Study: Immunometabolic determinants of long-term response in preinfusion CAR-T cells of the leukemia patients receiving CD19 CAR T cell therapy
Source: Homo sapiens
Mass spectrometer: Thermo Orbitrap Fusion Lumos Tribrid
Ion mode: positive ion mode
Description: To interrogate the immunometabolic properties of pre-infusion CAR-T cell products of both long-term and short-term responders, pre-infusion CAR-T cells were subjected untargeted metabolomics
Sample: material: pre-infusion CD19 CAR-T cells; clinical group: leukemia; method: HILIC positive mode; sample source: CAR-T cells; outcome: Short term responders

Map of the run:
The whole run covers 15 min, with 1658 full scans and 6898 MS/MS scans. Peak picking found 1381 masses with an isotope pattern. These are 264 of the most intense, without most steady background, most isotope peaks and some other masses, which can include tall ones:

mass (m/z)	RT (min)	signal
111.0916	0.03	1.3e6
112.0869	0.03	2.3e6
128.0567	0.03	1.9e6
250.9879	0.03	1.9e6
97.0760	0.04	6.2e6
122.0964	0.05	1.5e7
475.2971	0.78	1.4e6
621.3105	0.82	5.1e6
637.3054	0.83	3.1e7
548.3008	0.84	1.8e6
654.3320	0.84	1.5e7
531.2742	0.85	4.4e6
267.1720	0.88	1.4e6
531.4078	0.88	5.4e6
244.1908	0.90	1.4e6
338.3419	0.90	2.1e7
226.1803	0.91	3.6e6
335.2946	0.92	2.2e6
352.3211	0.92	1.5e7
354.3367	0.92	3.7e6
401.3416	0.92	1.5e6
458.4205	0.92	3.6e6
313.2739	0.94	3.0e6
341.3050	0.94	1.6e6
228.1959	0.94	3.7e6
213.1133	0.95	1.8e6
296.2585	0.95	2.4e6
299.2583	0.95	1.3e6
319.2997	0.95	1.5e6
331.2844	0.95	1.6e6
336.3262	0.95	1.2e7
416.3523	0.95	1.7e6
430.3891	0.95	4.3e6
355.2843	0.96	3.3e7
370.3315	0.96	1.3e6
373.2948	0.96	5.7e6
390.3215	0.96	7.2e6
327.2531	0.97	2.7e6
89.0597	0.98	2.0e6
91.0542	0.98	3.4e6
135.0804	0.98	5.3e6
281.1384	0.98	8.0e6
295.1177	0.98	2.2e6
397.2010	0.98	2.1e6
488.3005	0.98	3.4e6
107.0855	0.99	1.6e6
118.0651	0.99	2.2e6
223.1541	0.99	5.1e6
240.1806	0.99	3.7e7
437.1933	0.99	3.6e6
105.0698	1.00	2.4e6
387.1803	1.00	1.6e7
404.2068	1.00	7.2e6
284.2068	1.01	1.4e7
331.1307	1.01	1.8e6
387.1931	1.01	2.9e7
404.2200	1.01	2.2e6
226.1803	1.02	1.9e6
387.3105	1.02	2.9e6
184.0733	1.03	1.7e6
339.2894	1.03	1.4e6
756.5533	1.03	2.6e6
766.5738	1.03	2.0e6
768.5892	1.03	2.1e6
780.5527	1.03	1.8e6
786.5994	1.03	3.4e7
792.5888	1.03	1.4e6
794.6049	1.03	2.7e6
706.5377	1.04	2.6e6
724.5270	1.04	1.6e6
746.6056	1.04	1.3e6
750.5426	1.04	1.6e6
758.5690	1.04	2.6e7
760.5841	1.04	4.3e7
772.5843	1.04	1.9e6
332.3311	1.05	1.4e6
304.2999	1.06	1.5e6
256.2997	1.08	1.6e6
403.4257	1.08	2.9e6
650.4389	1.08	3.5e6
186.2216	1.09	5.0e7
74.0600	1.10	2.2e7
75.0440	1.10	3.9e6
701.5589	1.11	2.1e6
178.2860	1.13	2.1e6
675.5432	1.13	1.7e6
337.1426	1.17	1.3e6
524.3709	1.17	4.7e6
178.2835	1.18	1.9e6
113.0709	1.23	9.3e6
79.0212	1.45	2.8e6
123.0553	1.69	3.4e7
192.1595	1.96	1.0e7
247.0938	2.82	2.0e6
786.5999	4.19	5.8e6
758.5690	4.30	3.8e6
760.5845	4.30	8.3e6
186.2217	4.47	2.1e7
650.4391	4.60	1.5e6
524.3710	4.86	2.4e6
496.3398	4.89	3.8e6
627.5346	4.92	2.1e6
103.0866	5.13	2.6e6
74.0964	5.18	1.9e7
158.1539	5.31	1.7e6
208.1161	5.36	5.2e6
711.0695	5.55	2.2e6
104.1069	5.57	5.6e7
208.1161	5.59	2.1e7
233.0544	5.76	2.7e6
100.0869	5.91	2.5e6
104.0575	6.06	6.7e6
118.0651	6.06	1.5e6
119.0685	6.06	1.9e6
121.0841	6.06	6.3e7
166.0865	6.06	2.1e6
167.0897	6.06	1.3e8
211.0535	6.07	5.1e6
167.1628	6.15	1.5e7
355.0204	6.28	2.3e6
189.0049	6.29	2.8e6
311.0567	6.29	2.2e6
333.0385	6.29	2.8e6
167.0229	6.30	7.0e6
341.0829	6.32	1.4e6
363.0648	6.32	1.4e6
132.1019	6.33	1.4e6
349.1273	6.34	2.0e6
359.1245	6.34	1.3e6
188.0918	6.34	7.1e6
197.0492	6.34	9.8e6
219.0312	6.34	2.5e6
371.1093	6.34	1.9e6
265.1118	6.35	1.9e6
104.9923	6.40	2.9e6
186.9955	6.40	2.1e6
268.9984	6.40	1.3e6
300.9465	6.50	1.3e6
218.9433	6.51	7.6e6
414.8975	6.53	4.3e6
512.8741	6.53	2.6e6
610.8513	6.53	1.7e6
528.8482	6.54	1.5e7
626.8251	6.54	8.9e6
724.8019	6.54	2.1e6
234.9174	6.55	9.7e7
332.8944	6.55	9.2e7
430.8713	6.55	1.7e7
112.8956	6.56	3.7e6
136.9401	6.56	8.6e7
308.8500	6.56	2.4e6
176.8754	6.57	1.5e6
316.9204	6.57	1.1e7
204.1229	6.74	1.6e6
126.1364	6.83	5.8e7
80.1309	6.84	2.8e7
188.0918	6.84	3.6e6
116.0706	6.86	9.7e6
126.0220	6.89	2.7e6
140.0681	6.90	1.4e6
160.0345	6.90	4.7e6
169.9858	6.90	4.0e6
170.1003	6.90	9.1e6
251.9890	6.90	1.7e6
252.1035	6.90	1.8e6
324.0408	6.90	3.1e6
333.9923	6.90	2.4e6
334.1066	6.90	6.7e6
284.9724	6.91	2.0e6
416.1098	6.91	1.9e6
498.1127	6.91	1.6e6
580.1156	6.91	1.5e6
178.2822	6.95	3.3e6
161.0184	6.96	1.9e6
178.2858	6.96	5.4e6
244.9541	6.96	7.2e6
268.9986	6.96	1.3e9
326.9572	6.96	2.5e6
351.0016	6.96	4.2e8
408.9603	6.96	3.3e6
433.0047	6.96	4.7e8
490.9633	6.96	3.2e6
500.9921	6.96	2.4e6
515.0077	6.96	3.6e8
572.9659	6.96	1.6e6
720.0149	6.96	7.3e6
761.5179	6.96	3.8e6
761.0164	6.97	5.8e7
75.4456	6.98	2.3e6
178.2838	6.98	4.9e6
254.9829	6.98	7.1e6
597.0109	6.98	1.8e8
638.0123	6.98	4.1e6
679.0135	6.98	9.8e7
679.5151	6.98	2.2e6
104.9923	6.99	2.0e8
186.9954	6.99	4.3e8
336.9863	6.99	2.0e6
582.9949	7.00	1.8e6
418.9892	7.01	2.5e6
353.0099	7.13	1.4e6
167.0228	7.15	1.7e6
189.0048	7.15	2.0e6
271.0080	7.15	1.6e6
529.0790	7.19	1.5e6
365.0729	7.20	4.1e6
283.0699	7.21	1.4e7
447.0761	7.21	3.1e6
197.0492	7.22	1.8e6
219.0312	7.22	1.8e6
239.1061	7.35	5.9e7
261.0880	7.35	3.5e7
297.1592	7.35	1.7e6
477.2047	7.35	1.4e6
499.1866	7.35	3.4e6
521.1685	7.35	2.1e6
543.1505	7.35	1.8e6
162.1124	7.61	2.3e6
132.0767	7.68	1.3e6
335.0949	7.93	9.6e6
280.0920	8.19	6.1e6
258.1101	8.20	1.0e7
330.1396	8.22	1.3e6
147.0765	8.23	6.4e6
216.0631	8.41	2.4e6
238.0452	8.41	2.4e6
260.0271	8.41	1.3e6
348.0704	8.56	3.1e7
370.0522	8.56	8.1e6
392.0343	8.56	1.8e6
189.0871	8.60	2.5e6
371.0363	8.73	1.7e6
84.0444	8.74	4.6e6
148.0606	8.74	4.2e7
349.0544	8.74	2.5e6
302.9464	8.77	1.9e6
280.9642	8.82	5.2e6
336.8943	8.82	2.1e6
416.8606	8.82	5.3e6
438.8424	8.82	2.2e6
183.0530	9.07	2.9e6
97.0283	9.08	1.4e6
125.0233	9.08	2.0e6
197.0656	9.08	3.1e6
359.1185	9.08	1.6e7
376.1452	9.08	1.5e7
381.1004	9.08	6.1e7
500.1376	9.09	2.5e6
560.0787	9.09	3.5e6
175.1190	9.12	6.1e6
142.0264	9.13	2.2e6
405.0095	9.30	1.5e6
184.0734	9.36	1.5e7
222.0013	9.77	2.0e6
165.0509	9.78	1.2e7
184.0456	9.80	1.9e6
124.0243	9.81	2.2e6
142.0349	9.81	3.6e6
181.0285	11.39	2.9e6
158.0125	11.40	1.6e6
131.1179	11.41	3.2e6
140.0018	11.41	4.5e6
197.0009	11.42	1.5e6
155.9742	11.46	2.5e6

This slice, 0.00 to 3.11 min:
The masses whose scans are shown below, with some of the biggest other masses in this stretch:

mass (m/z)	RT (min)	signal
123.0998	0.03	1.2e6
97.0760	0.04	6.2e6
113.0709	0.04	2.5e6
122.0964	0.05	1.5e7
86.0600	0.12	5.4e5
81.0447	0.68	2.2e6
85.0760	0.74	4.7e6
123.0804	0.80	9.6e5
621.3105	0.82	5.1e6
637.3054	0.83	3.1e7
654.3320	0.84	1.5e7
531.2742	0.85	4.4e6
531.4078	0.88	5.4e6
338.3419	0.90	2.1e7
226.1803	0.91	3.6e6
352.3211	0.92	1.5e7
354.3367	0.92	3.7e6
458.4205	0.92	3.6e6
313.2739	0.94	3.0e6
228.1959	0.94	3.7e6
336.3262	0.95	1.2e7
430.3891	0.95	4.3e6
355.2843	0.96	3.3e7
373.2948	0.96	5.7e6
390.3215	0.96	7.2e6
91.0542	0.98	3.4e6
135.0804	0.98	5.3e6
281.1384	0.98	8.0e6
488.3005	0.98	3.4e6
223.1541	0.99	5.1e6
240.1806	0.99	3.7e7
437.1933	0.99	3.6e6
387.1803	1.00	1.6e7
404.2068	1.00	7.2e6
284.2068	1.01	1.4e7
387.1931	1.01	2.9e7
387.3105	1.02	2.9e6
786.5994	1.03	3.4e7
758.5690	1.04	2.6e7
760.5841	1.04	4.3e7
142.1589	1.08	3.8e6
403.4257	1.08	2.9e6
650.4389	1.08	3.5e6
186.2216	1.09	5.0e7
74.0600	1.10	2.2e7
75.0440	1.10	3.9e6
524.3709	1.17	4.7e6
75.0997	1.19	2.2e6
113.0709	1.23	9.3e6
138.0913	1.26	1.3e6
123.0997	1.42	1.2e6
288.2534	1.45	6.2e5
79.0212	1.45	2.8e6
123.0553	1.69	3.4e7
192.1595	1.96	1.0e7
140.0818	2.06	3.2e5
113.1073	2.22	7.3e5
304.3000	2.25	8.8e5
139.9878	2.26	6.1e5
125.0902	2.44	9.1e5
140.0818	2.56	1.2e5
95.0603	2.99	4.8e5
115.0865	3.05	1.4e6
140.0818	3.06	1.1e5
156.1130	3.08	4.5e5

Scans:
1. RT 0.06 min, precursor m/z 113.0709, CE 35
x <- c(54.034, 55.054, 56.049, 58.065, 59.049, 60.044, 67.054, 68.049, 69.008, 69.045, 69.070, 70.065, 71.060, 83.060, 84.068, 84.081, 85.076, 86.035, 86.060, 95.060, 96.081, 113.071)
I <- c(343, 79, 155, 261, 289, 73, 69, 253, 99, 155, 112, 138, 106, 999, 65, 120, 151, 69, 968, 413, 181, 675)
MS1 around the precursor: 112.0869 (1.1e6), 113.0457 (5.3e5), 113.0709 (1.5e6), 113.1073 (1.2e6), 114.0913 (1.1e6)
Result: Ion C5H9N2O+, likely [M+H]+ of C5H8N2O; structure open. Estimated probability 0.82. The spectrum may be mixed.

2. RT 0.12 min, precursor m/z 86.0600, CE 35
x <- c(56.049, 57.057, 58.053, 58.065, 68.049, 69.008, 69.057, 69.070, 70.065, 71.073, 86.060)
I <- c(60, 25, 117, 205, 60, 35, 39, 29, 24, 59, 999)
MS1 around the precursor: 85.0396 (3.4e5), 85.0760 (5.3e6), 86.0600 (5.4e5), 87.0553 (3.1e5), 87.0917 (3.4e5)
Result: Ion C4H8NO+, likely [M+H]+ of C4H7NO; structure open. Estimated probability 0.79. The spectrum may be mixed.

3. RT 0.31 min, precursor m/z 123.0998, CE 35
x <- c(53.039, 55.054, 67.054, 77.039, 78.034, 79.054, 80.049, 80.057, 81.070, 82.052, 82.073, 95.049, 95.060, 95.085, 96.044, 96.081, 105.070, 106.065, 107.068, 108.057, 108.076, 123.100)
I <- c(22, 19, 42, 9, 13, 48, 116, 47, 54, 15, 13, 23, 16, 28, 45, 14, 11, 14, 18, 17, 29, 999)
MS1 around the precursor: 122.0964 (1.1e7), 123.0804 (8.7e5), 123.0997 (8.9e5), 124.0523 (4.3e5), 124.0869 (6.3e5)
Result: Composition C8H12N+; not identified further. What was isolated is the M+1 isotope of that ion. Estimated probability 0.94. The spectrum may be mixed.

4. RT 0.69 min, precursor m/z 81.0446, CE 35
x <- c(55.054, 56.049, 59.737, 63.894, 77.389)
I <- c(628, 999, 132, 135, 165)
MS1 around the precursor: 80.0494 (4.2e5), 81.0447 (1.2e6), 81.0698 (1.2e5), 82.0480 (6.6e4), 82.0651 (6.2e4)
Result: Composition C4H5N2+; not identified further. This ion alone may not settle the call. Much of the strong signal is not assigned to this ion.

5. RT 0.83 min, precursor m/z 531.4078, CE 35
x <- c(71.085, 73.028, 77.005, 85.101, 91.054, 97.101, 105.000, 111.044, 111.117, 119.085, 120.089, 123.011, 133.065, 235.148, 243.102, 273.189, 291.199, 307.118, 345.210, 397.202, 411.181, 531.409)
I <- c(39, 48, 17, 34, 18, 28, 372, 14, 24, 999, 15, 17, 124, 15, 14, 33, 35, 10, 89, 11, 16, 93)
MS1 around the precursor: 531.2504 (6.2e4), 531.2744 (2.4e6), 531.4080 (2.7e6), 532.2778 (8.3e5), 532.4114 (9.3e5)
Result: Peaks explained: 119.085 C9H11+, 105.000 C3H5O2S+. Tentatively Didodecyl 3,3'-sulphinylbispropionate, CCCCCCCCCCCCOC(=O)CC[S+]([O-])CCC(=O)OCCCCCCCCCCCC or a related isomer (C30H58O5S, [M+H]+). Estimated probability 0.54.

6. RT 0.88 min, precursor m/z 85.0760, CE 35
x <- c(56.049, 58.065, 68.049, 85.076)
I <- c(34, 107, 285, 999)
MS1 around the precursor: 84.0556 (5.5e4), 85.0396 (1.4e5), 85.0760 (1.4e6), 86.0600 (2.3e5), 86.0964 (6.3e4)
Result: Fragment formulas: 68.049 C4H6N+, 58.065 C3H8N+, 56.049 C3H6N+. Ion C4H9N2+, likely [M+H]+ of C4H8N2; structure open. Estimated probability 0.71.
Ranked candidates for C4H8N2 [M+H]+:
0.09 4-aminobutanenitrile, N#CCCCN
0.04 2-methylpropane-1,3-diimine, CC(C=N)C=N
0.87 other

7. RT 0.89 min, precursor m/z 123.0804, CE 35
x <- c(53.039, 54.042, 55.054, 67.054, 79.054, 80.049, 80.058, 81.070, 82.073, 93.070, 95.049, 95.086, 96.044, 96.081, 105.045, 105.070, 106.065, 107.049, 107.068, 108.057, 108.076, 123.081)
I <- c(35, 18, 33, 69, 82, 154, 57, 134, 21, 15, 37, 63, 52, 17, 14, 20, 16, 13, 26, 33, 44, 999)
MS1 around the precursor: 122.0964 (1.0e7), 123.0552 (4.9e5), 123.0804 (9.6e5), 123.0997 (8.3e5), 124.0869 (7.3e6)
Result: Assigned ions: 81.070 C6H9+, 79.054 C6H7+. Ion C8H11O+, likely [M+H]+ of C8H10O; structure open. Estimated probability 0.97. Likely class: Phenols. The spectrum may be mixed.
Ranked candidates for C8H10O [M+H]+:
0.12 2,6-Xylenol, Cc1cccc(C)c1O
0.07 2,3-dimethylphenol, Cc1cccc(O)c1C
0.06 3,4-Xylenol, Cc1ccc(O)cc1C
0.06 2,4-dimethylphenol, Cc1ccc(O)c(C)c1
0.69 other

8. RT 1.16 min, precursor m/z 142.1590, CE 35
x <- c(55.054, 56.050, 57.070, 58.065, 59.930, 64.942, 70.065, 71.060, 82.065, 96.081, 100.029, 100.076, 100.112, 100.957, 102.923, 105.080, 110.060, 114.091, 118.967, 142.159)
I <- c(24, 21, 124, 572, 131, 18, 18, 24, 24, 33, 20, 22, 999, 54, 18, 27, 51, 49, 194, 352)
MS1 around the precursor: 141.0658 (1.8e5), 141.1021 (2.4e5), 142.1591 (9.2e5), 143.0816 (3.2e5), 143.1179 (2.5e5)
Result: Composition C9H20N+; not identified further. This scan alone may not settle the call. Estimated probability 0.96.

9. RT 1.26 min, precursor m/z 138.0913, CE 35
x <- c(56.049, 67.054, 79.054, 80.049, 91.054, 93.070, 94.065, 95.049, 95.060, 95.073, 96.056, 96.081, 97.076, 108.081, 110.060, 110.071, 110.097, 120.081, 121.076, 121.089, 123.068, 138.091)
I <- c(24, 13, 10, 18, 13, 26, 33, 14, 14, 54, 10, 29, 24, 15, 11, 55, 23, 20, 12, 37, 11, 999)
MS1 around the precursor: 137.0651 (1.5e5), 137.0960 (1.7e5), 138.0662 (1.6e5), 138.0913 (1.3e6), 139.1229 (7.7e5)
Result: Composition C8H12NO+; not identified further. Estimated probability 1.00.

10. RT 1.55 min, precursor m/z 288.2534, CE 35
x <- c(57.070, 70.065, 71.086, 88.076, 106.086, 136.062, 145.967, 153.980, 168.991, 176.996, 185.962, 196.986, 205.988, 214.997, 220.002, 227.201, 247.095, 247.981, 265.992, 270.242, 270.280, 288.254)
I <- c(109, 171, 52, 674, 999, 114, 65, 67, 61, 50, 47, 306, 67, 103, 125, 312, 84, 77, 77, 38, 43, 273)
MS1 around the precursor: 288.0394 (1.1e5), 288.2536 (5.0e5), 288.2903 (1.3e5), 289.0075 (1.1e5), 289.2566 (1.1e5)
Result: Tentatively Lauryl diethanolamide, CCCCCCCCCCCC(=O)N(CCO)CCO or a related isomer (C16H33NO3, [M+H]+). This scan alone may not settle the call. Estimated probability 0.52.

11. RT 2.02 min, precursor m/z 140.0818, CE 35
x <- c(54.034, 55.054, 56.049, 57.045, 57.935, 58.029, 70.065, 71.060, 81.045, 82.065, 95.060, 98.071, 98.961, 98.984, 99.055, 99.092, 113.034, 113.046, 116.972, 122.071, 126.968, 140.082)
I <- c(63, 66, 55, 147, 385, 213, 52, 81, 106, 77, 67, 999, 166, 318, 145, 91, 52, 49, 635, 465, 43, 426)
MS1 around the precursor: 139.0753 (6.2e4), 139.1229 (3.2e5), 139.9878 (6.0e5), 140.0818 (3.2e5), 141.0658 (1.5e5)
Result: Fragments: 122.071 C6H8N3+, 98.071 C4H8N3+, 58.029 C2H4NO+, 57.045 C2H5N2+. Ion C6H10N3O+, likely [M+H]+ of C6H9N3O; structure open. Estimated probability 0.83. The spectrum may be mixed.
Ranked candidates for C6H9N3O [M+H]+:
0.04 4-Amino-5-hydroxymethyl-2-methylpyrimidine, Cc1ncc(CO)c(=N)[nH]1
0.04 N-(1-methylpyrazol-4-yl)acetamide, CC(=O)Nc1cnn(C)c1
0.03 N-(5-methyl-1H-pyrazol-4-yl)acetamide, CC(=O)Nc1cn[nH]c1C
0.89 other

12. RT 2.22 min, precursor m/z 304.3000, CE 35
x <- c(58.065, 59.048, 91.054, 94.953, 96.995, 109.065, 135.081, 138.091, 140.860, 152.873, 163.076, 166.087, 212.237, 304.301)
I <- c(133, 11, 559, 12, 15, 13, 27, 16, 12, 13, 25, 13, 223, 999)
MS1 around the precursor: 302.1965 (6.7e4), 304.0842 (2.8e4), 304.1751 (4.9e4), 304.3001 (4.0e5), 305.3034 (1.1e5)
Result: Tentatively Benzododecinium, CCCCCCCCCCCC[N+](C)(C)Cc1ccccc1 or a related isomer (C21H38N, [M]+). Estimated probability 0.70. Likely class: Benzene and substituted derivatives.

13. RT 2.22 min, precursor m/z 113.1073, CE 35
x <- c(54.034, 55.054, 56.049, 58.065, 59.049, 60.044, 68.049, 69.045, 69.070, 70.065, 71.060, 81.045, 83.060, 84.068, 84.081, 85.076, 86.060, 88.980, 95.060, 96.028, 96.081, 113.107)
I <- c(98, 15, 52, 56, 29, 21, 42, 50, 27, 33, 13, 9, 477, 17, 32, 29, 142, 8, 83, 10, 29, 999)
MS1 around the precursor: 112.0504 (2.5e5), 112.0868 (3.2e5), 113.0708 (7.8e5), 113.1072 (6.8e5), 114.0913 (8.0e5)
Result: Assigned product ions: 83.060 C4H7N2+, 58.065 C3H8N+, 56.049 C3H6N+, 54.034 C3H4N+. Tentatively 1,4-Diazabicyclo[2.2.2]octane, C1CN2CCN1CC2 or a related isomer (C6H12N2, [M+H]+). Estimated probability 0.55. The spectrum may be mixed.
Ranked candidates for C6H12N2 [M+H]+:
0.39 1,4-Diazabicyclo[2.2.2]octane, C1CN2CCN1CC2
0.61 other

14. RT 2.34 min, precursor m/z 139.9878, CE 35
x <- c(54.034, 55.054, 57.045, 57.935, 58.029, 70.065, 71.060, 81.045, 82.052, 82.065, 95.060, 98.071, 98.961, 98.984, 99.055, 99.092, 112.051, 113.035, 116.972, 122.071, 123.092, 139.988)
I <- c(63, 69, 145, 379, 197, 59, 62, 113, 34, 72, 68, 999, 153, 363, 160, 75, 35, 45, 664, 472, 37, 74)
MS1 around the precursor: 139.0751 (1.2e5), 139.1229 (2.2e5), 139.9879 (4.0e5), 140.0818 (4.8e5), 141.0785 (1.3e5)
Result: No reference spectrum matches. No confident formula. The spectrum may be mixed.

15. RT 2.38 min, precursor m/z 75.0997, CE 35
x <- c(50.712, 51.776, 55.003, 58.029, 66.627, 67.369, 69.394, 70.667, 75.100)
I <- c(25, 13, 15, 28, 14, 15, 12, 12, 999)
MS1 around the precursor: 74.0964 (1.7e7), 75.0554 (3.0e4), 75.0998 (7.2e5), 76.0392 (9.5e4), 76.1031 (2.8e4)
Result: Ion formula probably C4H12N+. What was isolated is the M+1 isotope of that ion.

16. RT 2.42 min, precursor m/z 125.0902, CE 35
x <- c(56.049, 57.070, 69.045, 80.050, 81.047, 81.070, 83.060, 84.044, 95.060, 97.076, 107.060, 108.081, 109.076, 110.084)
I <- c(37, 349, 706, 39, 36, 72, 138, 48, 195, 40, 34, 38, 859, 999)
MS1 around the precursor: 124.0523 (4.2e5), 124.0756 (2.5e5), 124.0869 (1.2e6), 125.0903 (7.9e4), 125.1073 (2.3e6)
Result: Composition C6H10N3+; not identified further. What was isolated is the M+1 isotope of that ion. The spectrum may be mixed.

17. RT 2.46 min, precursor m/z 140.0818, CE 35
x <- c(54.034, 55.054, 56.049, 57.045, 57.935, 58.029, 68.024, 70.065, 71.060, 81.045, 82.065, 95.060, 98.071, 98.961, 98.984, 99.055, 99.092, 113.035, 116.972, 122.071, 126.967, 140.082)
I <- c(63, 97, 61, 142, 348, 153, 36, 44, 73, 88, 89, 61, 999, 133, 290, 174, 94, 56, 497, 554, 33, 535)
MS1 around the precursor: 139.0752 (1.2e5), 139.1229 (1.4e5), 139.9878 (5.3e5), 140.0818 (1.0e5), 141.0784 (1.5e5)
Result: Ion C6H10N3O+, likely [M+H]+ of C6H9N3O; structure open. Estimated probability 0.83. The spectrum may be mixed.
Ranked candidates for C6H9N3O [M+H]+:
0.04 4-Amino-5-hydroxymethyl-2-methylpyrimidine, Cc1ncc(CO)c(=N)[nH]1
0.04 N-(1-methylpyrazol-4-yl)acetamide, CC(=O)Nc1cnn(C)c1
0.03 N-(5-methyl-1H-pyrazol-4-yl)acetamide, CC(=O)Nc1cn[nH]c1C
0.89 other

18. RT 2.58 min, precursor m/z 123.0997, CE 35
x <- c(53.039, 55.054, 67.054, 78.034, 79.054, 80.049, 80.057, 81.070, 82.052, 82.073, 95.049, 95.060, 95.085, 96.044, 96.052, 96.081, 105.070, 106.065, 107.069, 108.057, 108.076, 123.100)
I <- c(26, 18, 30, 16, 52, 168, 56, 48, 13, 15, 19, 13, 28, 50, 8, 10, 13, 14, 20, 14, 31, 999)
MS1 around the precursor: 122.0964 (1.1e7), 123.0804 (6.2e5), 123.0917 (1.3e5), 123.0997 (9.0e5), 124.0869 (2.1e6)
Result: Composition C8H12N+; not identified further. What was isolated is the M+1 isotope of that ion. Estimated probability 0.95. The spectrum may be mixed.

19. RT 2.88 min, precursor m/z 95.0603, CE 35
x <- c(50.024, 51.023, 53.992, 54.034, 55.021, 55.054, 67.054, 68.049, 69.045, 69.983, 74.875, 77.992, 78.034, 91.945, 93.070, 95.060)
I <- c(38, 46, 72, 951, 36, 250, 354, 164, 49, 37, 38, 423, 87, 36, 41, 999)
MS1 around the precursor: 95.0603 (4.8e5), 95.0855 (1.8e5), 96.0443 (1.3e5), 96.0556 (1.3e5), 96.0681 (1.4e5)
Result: Composition C5H7N2+; not identified further. May be an in-source fragment. Estimated probability 1.00.

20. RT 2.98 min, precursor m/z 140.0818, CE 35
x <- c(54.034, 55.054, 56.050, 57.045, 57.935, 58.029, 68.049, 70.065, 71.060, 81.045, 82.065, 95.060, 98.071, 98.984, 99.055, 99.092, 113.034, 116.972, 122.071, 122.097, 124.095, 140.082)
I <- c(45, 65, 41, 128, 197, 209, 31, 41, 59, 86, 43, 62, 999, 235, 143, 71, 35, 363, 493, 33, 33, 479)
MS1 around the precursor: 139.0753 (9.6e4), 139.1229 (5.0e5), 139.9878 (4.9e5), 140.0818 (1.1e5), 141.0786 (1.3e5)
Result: Ion C6H10N3O+, likely [M+H]+ of C6H9N3O; structure open. Estimated probability 0.96. Likely class: Organonitrogen compounds.
Ranked candidates:
0.05 N-(3-methyl-1H-imidazol-3-ium-5-yl)acetamide, CC(=O)Nc1c[n+](C)c[nH]1 as [M+H]+
0.05 N-(1-methylpyrazol-4-yl)acetamide, CC(=O)Nc1cnn(C)c1 as [M+H]+
0.90 other

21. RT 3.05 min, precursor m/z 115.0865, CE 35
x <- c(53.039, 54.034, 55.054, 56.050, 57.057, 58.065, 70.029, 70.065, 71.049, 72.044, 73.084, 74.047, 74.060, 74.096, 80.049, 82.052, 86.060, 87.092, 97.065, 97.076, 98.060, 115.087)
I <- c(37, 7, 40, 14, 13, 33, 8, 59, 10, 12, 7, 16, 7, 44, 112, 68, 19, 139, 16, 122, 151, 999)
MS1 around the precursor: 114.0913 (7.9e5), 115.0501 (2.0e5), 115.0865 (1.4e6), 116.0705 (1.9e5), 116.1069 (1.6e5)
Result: Assigned ions: 98.060 C5H8NO+, 97.076 C5H9N2+, 87.092 C4H11N2+, 80.049 C5H6N+, 70.065 C4H8N+, 55.054 C4H7+. Composition C5H11N2O+; not identified further. Estimated probability 1.00.

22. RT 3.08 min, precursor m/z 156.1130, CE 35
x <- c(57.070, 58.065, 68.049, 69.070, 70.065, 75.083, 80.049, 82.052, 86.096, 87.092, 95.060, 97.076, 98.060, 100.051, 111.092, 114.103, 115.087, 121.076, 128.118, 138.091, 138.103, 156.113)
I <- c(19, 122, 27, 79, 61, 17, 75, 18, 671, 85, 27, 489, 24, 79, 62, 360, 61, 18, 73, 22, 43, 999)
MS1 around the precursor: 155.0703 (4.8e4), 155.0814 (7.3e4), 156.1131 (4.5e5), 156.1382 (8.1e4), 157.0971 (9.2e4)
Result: Composition C7H14N3O+; not identified further. Estimated probability 0.98.

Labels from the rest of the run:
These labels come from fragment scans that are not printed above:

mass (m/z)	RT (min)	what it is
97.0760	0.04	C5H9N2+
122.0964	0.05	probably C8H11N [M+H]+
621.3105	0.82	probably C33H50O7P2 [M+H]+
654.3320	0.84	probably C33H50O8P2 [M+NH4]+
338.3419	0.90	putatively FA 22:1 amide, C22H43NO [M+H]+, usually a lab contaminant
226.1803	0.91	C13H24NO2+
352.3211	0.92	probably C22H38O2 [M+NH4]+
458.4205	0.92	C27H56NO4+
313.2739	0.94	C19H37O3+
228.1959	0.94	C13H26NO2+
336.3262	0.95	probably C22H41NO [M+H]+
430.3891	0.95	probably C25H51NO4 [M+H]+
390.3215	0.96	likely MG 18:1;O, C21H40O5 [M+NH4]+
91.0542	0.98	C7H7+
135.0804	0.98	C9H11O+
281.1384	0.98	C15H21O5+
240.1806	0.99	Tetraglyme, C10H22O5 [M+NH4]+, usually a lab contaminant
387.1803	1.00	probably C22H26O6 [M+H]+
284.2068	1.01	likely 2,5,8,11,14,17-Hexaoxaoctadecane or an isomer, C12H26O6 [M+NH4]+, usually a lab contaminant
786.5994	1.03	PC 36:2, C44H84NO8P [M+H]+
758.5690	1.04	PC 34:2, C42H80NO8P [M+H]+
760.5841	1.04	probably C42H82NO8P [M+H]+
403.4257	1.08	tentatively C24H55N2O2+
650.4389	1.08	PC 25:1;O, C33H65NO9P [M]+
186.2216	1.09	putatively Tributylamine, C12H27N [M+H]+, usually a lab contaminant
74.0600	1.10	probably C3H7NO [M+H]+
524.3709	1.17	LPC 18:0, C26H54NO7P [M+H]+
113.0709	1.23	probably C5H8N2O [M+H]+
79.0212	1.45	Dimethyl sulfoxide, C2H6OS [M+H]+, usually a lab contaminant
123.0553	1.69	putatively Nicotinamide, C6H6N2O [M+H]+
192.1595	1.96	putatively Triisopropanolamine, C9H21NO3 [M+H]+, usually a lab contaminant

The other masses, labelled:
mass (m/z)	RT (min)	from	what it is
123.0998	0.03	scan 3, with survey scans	probably an isotope peak of 122.0964
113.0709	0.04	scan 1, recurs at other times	probably C5H8N2O [M+H]+ (the spectrum may be mixed) (perhaps background, or a peak's tail)
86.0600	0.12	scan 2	probably C4H7NO [M+H]+ (the spectrum may be mixed)
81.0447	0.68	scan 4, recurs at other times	probably C4H5N2+ (the spectrum may be mixed) (perhaps background, or a peak's tail)
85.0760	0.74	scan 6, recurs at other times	probably C4H8N2 [M+H]+ (perhaps background, or a peak's tail)
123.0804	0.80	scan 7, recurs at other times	probably C8H10O [M+H]+ (the spectrum may be mixed) (perhaps background, or a peak's tail)
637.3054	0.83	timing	probably [M+H]+ of the molecule that gives 654.3320 (C33H50O8P2)
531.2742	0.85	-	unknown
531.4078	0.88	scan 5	tentatively Didodecyl 3,3'-sulphinylbispropionate or an isomer, C30H58O5S [M+H]+, usually a lab contaminant
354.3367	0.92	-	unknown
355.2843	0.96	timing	probably [M+H-H2O]+ of the molecule that gives 390.3215 (likely MG 18:1;O)
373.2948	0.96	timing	probably [M+H]+ of the molecule that gives 390.3215 (likely MG 18:1;O)
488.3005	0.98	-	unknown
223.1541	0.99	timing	probably [M+H]+ of the molecule that gives 240.1806 (Tetraglyme), usually a lab contaminant
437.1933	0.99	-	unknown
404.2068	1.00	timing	probably [M+NH4]+ of the molecule that gives 387.1803 (C22H26O6)
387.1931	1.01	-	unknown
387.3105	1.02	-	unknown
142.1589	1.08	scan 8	probably C9H20N+
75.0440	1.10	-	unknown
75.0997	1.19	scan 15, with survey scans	probably an isotope peak of 74.0964
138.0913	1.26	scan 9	C8H12NO+
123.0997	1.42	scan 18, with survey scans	probably an isotope peak of 122.0964
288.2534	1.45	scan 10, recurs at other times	tentatively Lauryl diethanolamide or an isomer, C16H33NO3 [M+H]+, usually a lab contaminant (perhaps background, or a peak's tail)
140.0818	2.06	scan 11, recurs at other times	probably C6H9N3O [M+H]+ (the spectrum may be mixed) (perhaps background, or a peak's tail)
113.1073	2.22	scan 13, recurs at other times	tentatively 1,4-Diazabicyclo[2.2.2]octane or an isomer, C6H12N2 [M+H]+ (the spectrum may be mixed), usually a lab contaminant (perhaps background, or a peak's tail)
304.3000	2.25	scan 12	tentatively Benzododecinium or an isomer, C21H38N [M]+, usually a lab contaminant
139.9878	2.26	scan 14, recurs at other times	unknown (perhaps background, or a peak's tail)
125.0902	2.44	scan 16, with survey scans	probably an isotope peak of 124.0869
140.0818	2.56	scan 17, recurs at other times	probably C6H9N3O [M+H]+ (the spectrum may be mixed) (perhaps background, or a peak's tail)
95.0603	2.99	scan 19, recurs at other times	C5H7N2+ (perhaps background, or a peak's tail)
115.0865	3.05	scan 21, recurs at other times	C5H11N2O+ (perhaps background, or a peak's tail)
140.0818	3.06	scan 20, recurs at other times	probably C6H9N3O [M+H]+ (perhaps background, or a peak's tail)
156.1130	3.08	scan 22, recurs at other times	C7H14N3O+ (perhaps background, or a peak's tail)

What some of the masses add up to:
- At 0.84 min, 2 masses probably come from one molecule, C33H50O8P2: 654.3320 [M+NH4]+ and 637.3054 [M+H]+.
- At 0.96 min, 3 masses probably come from one molecule, likely MG 18:1;O (C21H40O5): 390.3215 [M+NH4]+, 373.2948 [M+H]+ and 355.2843 [M+H-H2O]+.
- At 0.99 min, 2 masses probably come from one molecule, Tetraglyme (C10H22O5), usually a lab contaminant: 240.1806 [M+NH4]+ and 223.1541 [M+H]+.
- At 1.00 min, 2 masses probably come from one molecule, C22H26O6: 387.1803 [M+H]+ and 404.2068 [M+NH4]+.